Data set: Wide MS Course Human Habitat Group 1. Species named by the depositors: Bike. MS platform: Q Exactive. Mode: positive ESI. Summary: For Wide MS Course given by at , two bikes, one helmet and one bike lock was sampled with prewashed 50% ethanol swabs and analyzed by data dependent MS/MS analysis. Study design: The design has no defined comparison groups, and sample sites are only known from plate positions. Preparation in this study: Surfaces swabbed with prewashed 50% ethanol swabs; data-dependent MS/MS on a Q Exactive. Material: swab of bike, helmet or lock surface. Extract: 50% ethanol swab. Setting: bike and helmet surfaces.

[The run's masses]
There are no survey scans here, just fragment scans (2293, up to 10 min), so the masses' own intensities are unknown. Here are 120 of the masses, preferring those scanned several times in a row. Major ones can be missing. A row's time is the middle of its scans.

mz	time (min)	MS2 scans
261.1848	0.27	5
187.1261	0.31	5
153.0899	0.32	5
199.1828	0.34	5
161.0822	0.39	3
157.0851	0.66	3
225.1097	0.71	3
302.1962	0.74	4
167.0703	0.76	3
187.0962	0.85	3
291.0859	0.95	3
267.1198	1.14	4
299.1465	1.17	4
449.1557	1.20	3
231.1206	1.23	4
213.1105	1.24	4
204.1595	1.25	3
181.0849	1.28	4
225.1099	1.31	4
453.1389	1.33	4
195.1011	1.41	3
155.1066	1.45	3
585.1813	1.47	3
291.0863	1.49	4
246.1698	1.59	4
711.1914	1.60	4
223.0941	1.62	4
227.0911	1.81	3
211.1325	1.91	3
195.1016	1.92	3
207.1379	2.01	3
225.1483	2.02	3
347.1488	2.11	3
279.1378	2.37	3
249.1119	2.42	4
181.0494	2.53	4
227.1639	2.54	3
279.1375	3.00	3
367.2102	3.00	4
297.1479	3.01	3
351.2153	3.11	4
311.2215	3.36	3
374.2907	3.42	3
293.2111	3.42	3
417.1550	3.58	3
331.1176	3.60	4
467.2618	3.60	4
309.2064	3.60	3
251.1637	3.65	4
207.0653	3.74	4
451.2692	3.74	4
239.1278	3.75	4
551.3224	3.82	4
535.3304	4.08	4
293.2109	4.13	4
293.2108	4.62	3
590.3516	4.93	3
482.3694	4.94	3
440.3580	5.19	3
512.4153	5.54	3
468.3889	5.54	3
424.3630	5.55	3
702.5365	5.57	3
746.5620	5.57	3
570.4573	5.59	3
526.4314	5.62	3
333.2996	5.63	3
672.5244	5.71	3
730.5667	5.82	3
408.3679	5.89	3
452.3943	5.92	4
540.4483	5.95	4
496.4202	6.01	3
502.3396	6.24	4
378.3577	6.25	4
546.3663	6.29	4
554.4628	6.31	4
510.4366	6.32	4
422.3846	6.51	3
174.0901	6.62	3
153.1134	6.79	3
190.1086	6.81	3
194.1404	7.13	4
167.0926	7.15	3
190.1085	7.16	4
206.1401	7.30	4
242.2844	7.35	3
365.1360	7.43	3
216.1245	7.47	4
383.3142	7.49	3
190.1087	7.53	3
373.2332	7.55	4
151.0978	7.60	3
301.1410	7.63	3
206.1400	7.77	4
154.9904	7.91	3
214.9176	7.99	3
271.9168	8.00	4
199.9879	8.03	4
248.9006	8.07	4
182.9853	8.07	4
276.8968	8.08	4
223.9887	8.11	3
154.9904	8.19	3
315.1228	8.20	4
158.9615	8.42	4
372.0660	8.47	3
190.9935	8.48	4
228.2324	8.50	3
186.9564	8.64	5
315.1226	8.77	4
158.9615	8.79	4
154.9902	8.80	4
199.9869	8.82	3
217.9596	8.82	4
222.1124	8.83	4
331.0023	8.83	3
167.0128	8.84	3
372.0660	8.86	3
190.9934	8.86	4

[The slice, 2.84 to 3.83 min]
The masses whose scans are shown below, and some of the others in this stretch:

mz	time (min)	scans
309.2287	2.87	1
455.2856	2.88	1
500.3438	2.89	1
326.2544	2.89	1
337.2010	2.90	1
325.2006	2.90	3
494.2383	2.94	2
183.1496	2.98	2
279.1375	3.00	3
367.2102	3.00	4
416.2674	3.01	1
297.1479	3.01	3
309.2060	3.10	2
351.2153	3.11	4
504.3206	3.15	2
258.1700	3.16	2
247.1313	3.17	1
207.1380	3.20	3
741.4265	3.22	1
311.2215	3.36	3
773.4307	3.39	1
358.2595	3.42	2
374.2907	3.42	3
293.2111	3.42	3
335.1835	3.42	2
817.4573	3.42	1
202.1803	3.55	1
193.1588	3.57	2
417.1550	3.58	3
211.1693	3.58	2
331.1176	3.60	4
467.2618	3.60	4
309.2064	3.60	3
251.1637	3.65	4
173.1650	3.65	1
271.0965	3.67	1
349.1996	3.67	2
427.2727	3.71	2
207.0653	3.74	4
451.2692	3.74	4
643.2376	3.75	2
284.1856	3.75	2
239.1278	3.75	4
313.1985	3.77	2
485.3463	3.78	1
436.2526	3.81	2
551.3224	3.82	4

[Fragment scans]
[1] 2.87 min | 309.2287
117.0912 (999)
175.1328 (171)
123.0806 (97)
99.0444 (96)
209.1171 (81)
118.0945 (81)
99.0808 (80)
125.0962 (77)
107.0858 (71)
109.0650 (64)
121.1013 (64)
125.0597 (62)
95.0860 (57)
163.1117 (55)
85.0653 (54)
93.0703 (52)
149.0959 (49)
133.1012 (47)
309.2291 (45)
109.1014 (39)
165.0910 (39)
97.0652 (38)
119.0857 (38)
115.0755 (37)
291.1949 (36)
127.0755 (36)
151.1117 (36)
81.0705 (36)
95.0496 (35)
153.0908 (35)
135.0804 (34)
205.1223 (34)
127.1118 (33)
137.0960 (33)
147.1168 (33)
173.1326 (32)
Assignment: Small ions: 121.1013 C9H13+, 117.0912 C6H13O2+, 109.0650 C7H9O+, 107.0858 C8H11+, 99.0808 C6H11O+, 99.0444 C5H7O2+, 95.0860 C7H11+, 93.0703 C7H9+, 85.0653 C5H9O+. No formula scored well. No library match.

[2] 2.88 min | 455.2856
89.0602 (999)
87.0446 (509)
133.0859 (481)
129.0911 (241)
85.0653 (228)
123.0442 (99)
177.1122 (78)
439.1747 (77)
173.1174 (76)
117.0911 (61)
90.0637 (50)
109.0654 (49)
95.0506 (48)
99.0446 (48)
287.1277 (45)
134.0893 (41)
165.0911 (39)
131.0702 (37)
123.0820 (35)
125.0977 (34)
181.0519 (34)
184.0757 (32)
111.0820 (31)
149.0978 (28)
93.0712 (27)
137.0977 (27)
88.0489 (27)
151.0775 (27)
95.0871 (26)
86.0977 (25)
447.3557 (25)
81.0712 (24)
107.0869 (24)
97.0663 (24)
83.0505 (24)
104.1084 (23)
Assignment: Tentative composition C21H43O10+.
Assigned peaks: 85.0653 = C5H9O+; 87.0446 = C4H7O2+; 89.0602 = C4H9O2+; 99.0446 = C5H7O2+; 109.0654 = C7H9O+; 117.0911 = C6H13O2+; 123.0442 = C7H7O2+; 129.0911 = C7H13O2+; 133.0859 = C6H13O3+; 173.1174 = C9H17O3+; 177.1122 = C8H17O4+

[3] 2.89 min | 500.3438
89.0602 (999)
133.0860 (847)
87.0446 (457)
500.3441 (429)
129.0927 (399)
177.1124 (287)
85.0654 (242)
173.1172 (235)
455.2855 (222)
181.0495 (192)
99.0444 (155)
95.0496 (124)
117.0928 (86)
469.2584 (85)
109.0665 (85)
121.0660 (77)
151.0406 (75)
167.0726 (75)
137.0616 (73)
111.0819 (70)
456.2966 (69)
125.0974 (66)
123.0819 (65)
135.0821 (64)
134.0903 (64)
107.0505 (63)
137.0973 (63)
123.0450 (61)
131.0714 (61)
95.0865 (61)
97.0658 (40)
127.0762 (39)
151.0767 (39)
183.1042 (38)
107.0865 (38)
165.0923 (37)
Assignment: Precursor loses C2H7N to 455.2855. Small ions: 173.1172 C9H17O3+, 133.0860 C6H13O3+, 99.0444 C5H7O2+, 95.0496 C6H7O+, 89.0602 C4H9O2+, 87.0446 C4H7O2+, 85.0654 C5H9O+. Commonly read as 133.0860 (polyethylene glycol unit), 89.0602 (polyethylene glycol unit), though other structures fit. Tentative formulas, best first: C23H50NO10+, score 0.20. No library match.

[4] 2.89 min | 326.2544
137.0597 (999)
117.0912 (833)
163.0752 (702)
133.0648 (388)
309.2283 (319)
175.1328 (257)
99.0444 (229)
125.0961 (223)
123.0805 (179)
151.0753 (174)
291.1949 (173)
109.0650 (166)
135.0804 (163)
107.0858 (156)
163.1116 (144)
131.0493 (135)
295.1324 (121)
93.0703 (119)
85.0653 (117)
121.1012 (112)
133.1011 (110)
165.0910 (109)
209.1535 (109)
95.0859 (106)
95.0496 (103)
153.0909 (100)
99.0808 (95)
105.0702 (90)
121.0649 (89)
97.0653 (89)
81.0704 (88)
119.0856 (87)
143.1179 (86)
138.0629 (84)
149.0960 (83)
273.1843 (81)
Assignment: Likely formula C15H32O6 ([M+NH4]+, ion C15H36NO6+). A better scan would help confirm this.
Candidates for C15H32O6 [M+NH4]+, with the chance of each: OCCCOCCCOCCCOCCCOCCCO, p=0.18; PPG (5), CC(O)COC(C)COC(C)COC(C)COC(C)CO, p=0.05; something else, p=0.77
Assigned peaks: 81.0704 = C6H9+; 85.0653 = C5H9O+; 93.0703 = C7H9+; 95.0496 = C6H7O+; 95.0859 = C7H11+; 97.0653 = C6H9O+; 99.0444 = C5H7O2+; 99.0808 = C6H11O+; 105.0702 = C8H9+; 107.0858 = C8H11+; 109.0650 = C7H9O+; 117.0912 = C6H13O2+; 119.0856 = C9H11+; 121.0649 = C8H9O+; 121.1012 = C9H13+; 125.0961 = C8H13O+; 133.0648 = C9H9O+; 133.1011 = C10H13+; 135.0804 = C9H11O+; 137.0597 = C8H9O2+; 149.0960 = C10H13O+; 151.0753 = C9H11O2+; 153.0909 = C9H13O2+; 163.1116 = C11H15O+; 165.0910 = C10H13O2+; 175.1328 = C9H19O3+; 209.1535 = C13H21O2+; 309.2283 = C15H33O6+ (NH3 lost)

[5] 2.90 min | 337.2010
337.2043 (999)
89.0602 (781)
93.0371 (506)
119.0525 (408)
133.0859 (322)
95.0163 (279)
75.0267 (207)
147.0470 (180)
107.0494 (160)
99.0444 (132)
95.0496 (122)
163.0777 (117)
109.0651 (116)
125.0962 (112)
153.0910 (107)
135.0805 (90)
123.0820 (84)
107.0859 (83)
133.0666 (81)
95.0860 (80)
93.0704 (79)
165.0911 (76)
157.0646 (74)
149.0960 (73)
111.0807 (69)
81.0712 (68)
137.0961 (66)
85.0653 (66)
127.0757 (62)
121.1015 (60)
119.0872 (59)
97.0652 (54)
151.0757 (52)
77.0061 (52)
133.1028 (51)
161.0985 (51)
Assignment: Small ions: 151.0757 C9H11O2+, 149.0960 C10H13O+, 137.0961 C9H13O+, 135.0805 C9H11O+, 133.0859 C6H13O3+, 127.0757 C7H11O2+, 125.0962 C8H13O+, 121.1015 C9H13+, 111.0807 C7H11O+, 109.0651 C7H9O+, 107.0859 C8H11+, 107.0494 C7H7O+, 99.0444 C5H7O2+, 97.0652 C6H9O+, 95.0860 C7H11+, 95.0496 C6H7O+, 93.0704 C7H9+, 89.0602 C4H9O2+, 85.0653 C5H9O+. Commonly read as 133.0859 (polyethylene glycol unit), 89.0602 (polyethylene glycol unit), though other structures fit. No formula scored well. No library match.

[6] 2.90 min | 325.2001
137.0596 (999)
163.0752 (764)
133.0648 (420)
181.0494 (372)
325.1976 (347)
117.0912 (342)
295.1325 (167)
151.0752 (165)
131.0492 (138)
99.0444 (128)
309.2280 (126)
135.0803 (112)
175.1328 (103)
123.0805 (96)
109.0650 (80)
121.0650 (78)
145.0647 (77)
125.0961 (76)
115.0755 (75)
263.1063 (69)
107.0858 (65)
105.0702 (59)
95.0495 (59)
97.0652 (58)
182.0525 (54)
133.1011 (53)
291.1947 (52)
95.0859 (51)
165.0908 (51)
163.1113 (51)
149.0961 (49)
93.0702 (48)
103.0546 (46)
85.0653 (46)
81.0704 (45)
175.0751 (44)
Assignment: Likely formula C18H28O5 ([M+H]+, ion C18H29O5+). A better scan would help confirm this.
Assigned peaks: 81.0704 = C6H9+; 85.0653 = C5H9O+; 93.0702 = C7H9+; 95.0495 = C6H7O+; 95.0859 = C7H11+; 97.0652 = C6H9O+; 99.0444 = C5H7O2+; 103.0546 = C8H7+; 105.0702 = C8H9+; 107.0858 = C8H11+; 109.0650 = C7H9O+; 115.0755 = C6H11O2+; 117.0912 = C6H13O2+; 121.0650 = C8H9O+; 125.0961 = C8H13O+; 131.0492 = C9H7O+; 133.0648 = C9H9O+; 133.1011 = C10H13+; 135.0803 = C9H11O+; 137.0596 = C8H9O2+; 145.0647 = C10H9O+; 149.0961 = C10H13O+; 151.0752 = C9H11O2+; 163.0752 = C10H11O2+; 163.1113 = C11H15O+; 165.0908 = C10H13O2+; 175.0751 = C11H11O2+; 175.1328 = C9H19O3+; 181.0494 = C9H9O4+; 325.1976 = C18H29O5+ (precursor)

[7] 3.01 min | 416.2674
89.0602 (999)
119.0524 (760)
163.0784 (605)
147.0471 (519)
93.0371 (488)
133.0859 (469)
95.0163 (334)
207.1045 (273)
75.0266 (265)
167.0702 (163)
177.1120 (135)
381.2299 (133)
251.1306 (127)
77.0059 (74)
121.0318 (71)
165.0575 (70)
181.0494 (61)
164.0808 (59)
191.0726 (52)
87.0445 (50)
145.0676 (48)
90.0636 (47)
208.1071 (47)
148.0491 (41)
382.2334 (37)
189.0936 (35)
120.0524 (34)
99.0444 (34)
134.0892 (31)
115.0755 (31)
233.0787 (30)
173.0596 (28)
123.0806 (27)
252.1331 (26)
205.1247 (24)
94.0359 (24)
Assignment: Precursor loses H2O + NH3 to 381.2299. Small ions: 133.0859 C6H13O3+, 89.0602 C4H9O2+. Commonly read as 133.0859 (polyethylene glycol unit), 89.0602 (polyethylene glycol unit), though other structures fit. No formula scored well. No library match.

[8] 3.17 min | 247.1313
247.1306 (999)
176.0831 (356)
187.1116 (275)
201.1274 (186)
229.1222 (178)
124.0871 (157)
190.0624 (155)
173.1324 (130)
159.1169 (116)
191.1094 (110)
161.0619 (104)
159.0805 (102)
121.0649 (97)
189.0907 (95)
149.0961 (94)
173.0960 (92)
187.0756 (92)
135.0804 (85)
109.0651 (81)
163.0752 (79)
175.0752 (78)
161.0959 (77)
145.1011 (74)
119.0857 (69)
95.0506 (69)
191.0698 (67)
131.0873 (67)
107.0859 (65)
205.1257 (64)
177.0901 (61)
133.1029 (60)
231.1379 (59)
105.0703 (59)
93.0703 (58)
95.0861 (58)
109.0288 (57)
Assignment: Tentative composition C13H20NaO3+. This ion alone may not settle the call.
Assigned peaks: 93.0703 = C7H9+; 95.0861 = C7H11+; 105.0703 = C8H9+; 107.0859 = C8H11+; 109.0288 = C6H5O2+; 109.0651 = C7H9O+; 119.0857 = C9H11+; 121.0649 = C8H9O+; 135.0804 = C9H11O+; 145.1011 = C11H13+; 149.0961 = C10H13O+ (C3H7NaO2 lost); 159.0805 = C11H11O+; 159.1169 = C12H15+; 161.0959 = C11H13O+; 163.0752 = C10H11O2+; 173.0960 = C12H13O+; 173.1324 = C13H17+; 177.0901 = C11H13O2+; 187.1116 = C13H15O+; 247.1306 = C13H20NaO3+ (precursor)

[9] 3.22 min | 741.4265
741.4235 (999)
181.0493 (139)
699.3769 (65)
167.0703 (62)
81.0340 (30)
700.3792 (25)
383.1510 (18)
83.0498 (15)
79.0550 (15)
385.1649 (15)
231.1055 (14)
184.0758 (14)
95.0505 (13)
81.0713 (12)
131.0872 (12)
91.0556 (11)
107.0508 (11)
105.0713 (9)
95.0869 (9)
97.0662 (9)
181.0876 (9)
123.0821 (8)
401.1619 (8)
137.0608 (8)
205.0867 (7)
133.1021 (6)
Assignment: Small ions: 83.0498 C5H7O+, 81.0340 C5H5O+. No formula scored well. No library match.

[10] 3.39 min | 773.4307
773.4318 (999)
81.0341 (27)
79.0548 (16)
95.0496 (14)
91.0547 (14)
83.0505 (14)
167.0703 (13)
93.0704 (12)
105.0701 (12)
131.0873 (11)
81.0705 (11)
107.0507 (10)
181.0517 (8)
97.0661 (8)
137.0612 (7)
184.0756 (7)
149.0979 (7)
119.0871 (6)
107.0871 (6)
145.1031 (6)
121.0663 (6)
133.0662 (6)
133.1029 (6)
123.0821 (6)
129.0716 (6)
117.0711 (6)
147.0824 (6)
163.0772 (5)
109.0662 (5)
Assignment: Small ions: 105.0701 C8H9+, 95.0496 C6H7O+, 93.0704 C7H9+, 91.0547 C7H7+, 81.0705 C6H9+, 81.0341 C5H5O+, 79.0548 C6H7+. Commonly read as 91.0547 (benzyl or tropylium), though other structures fit. No formula scored well. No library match.

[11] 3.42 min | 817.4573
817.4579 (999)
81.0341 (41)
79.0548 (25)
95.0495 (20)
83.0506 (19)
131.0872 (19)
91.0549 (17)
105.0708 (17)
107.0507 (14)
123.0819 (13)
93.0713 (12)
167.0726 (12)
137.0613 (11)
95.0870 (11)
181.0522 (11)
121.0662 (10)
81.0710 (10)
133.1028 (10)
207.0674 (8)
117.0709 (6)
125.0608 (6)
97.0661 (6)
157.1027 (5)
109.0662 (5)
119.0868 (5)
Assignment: Small ions: 95.0495 C6H7O+, 91.0549 C7H7+, 81.0341 C5H5O+, 79.0548 C6H7+. Commonly read as 91.0549 (benzyl or tropylium), though other structures fit. No formula scored well. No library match.

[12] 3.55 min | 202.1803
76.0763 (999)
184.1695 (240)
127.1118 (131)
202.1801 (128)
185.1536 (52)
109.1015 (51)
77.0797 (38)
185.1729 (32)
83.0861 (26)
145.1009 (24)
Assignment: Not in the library, but it fragments like Lauric isopropanolamide (CCCCCCCCCCCC(=O)NCC(C)O) offset by -56.0626 = -C4H8. Likely C11H23NO2, observed as [M+H]+. Probably C4H8 fewer (shorter chain); the site is not known. The link is tentative.
Assigned peaks: 76.0763 = C3H10NO+; 83.0861 = C6H11+; 109.1015 = C8H13+; 127.1118 = C8H15O+ (C3H9NO lost); 184.1695 = C11H22NO+ (H2O lost); 185.1536 = C11H21O2+ (NH3 lost); 202.1801 = C11H24NO2+ (precursor)

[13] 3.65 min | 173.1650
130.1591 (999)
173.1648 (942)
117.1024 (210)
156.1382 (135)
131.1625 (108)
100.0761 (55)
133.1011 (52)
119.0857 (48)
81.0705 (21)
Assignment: Likely formula C9H20N2O ([M+H]+, ion C9H21N2O+). Likely class: Organic carbonic acids and derivatives.
Candidates for C9H20N2O [M+H]+, with the chance of each: 1,1-dibutylurea, CCCCN(CCCC)C(N)=O, p=0.46; something else, p=0.54
Assigned peaks: 100.0761 = C5H10NO+ (C4H11N lost); 117.1024 = C5H13N2O+ (C4H8 lost); 130.1591 = C8H20N+ (HNCO lost); 156.1382 = C9H18NO+ (NH3 lost); 173.1648 = C9H21N2O+ (precursor)

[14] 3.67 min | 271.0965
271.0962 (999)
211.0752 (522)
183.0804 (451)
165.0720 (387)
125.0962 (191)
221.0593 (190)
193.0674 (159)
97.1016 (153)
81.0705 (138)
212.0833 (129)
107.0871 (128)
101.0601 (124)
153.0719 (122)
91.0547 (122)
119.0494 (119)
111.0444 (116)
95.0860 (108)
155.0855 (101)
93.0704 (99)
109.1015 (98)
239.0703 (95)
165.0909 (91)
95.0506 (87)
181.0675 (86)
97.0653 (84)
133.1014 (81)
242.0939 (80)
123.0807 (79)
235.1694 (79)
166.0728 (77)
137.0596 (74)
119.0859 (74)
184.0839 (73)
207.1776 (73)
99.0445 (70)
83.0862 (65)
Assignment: Likely formula C16H14O4 ([M+H]+, ion C16H15O4+). Likely class: Stilbenes.
Candidates for C16H14O4 [M+H]+, with the chance of each: COc1cc(C=Cc2ccc(O)c(C=O)c2)ccc1O, p=0.12; COc1cc(C=Cc2ccc(O)cc2)cc(C=O)c1O (in silico), p=0.05; something else, p=0.83
Assigned peaks: 81.0705 = C6H9+; 91.0547 = C7H7+; 93.0704 = C7H9+; 97.0653 = C6H9O+; 99.0445 = C5H7O2+; 101.0601 = C5H9O2+; 111.0444 = C6H7O2+; 119.0494 = C8H7O+; 119.0859 = C9H11+; 137.0596 = C8H9O2+; 155.0855 = C12H11+; 183.0804 = C13H11O+ (C3H4O3 lost); 211.0752 = C14H11O2+ (C2H4O2 lost); 212.0833 = C14H12O2+•; 221.0593 = C15H9O2+; 239.0703 = C15H11O3+ (CH4O lost); 242.0939 = C15H14O3+•; 271.0962 = C16H15O4+ (precursor)

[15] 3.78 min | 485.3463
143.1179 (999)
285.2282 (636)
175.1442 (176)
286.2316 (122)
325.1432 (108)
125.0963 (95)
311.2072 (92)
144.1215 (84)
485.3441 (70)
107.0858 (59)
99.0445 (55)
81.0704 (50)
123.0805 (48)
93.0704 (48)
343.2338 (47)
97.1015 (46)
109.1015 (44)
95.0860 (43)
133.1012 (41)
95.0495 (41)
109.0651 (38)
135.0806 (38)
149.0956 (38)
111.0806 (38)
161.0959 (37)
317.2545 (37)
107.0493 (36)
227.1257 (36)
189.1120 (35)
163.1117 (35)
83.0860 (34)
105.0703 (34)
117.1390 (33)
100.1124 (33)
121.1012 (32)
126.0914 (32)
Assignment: Small ions: 143.1179 C7H15N2O+, 125.0963 C8H13O+, 107.0858 C8H11+, 99.0445 C5H7O2+, 81.0704 C6H9+. No formula scored well. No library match.

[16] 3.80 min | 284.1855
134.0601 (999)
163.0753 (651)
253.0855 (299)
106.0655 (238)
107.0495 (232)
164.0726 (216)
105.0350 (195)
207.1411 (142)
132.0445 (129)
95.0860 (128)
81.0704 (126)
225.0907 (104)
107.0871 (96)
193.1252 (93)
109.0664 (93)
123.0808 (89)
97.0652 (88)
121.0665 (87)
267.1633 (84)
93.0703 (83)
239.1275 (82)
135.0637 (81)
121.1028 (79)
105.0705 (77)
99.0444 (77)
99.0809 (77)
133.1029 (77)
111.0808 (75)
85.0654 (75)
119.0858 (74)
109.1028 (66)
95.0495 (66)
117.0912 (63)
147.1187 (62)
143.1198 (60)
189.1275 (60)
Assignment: Composition C15H26NO4+; not identified further.
Assigned peaks: 81.0704 = C6H9+; 85.0654 = C5H9O+; 93.0703 = C7H9+; 95.0495 = C6H7O+; 95.0860 = C7H11+; 97.0652 = C6H9O+; 99.0444 = C5H7O2+; 99.0809 = C6H11O+; 105.0705 = C8H9+; 107.0495 = C7H7O+; 111.0808 = C7H11O+; 117.0912 = C6H13O2+; 119.0858 = C9H11+; 189.1275 = C13H17O+; 239.1275 = C13H19O4+ (C2H7N lost)

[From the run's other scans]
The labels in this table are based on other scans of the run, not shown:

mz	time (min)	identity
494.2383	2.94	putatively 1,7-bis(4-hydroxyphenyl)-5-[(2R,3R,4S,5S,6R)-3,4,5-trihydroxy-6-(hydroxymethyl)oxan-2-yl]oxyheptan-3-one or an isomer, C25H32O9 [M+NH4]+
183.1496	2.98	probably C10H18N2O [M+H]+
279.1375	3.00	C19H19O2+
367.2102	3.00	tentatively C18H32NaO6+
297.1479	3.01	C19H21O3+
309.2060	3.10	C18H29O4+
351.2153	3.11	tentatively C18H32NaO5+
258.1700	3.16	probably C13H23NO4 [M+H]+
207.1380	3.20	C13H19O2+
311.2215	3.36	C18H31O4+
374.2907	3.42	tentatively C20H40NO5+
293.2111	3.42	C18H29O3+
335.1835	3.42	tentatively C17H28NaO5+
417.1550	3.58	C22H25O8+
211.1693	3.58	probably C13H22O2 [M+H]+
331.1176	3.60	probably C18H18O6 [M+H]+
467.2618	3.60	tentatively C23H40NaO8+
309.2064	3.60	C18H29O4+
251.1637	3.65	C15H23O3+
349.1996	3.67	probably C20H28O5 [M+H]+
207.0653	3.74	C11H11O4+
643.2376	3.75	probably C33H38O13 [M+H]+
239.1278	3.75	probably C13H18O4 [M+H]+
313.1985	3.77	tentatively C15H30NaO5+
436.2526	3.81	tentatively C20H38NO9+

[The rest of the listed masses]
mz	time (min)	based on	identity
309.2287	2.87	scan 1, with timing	probably [M+H]+ of the molecule that gives 326.2544 (C15H32O6)
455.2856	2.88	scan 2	tentatively C21H43O10+
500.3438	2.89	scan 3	unknown
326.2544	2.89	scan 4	probably C15H32O6 [M+NH4]+
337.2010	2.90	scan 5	unknown
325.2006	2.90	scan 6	probably C18H28O5 [M+H]+
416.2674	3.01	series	probably a PEG-type polymer or detergent, in a series with steps of C2H4O
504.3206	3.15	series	probably a PEG-type polymer or detergent, in a series with steps of C2H4O
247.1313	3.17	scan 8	tentatively C13H20NaO3+
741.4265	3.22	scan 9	unknown
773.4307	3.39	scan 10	unknown
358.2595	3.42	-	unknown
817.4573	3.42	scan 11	unknown
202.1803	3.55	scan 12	probably C11H23NO2 [M+H]+
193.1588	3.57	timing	probably [M+H-H2O]+ of the molecule that gives 211.1693 (C13H22O2)
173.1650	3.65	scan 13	probably C9H20N2O [M+H]+
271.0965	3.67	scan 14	probably C16H14O4 [M+H]+
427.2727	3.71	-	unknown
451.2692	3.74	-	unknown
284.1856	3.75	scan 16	C15H26NO4+
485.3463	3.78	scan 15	unknown
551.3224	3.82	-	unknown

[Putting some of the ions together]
- At 2.89 min, 2 masses probably come from one molecule, C15H32O6: 326.2544 [M+NH4]+ and 309.2287 [M+H]+.
- At 3.58 min, 2 masses probably come from one molecule, C13H22O2: 211.1693 [M+H]+ and 193.1588 [M+H-H2O]+.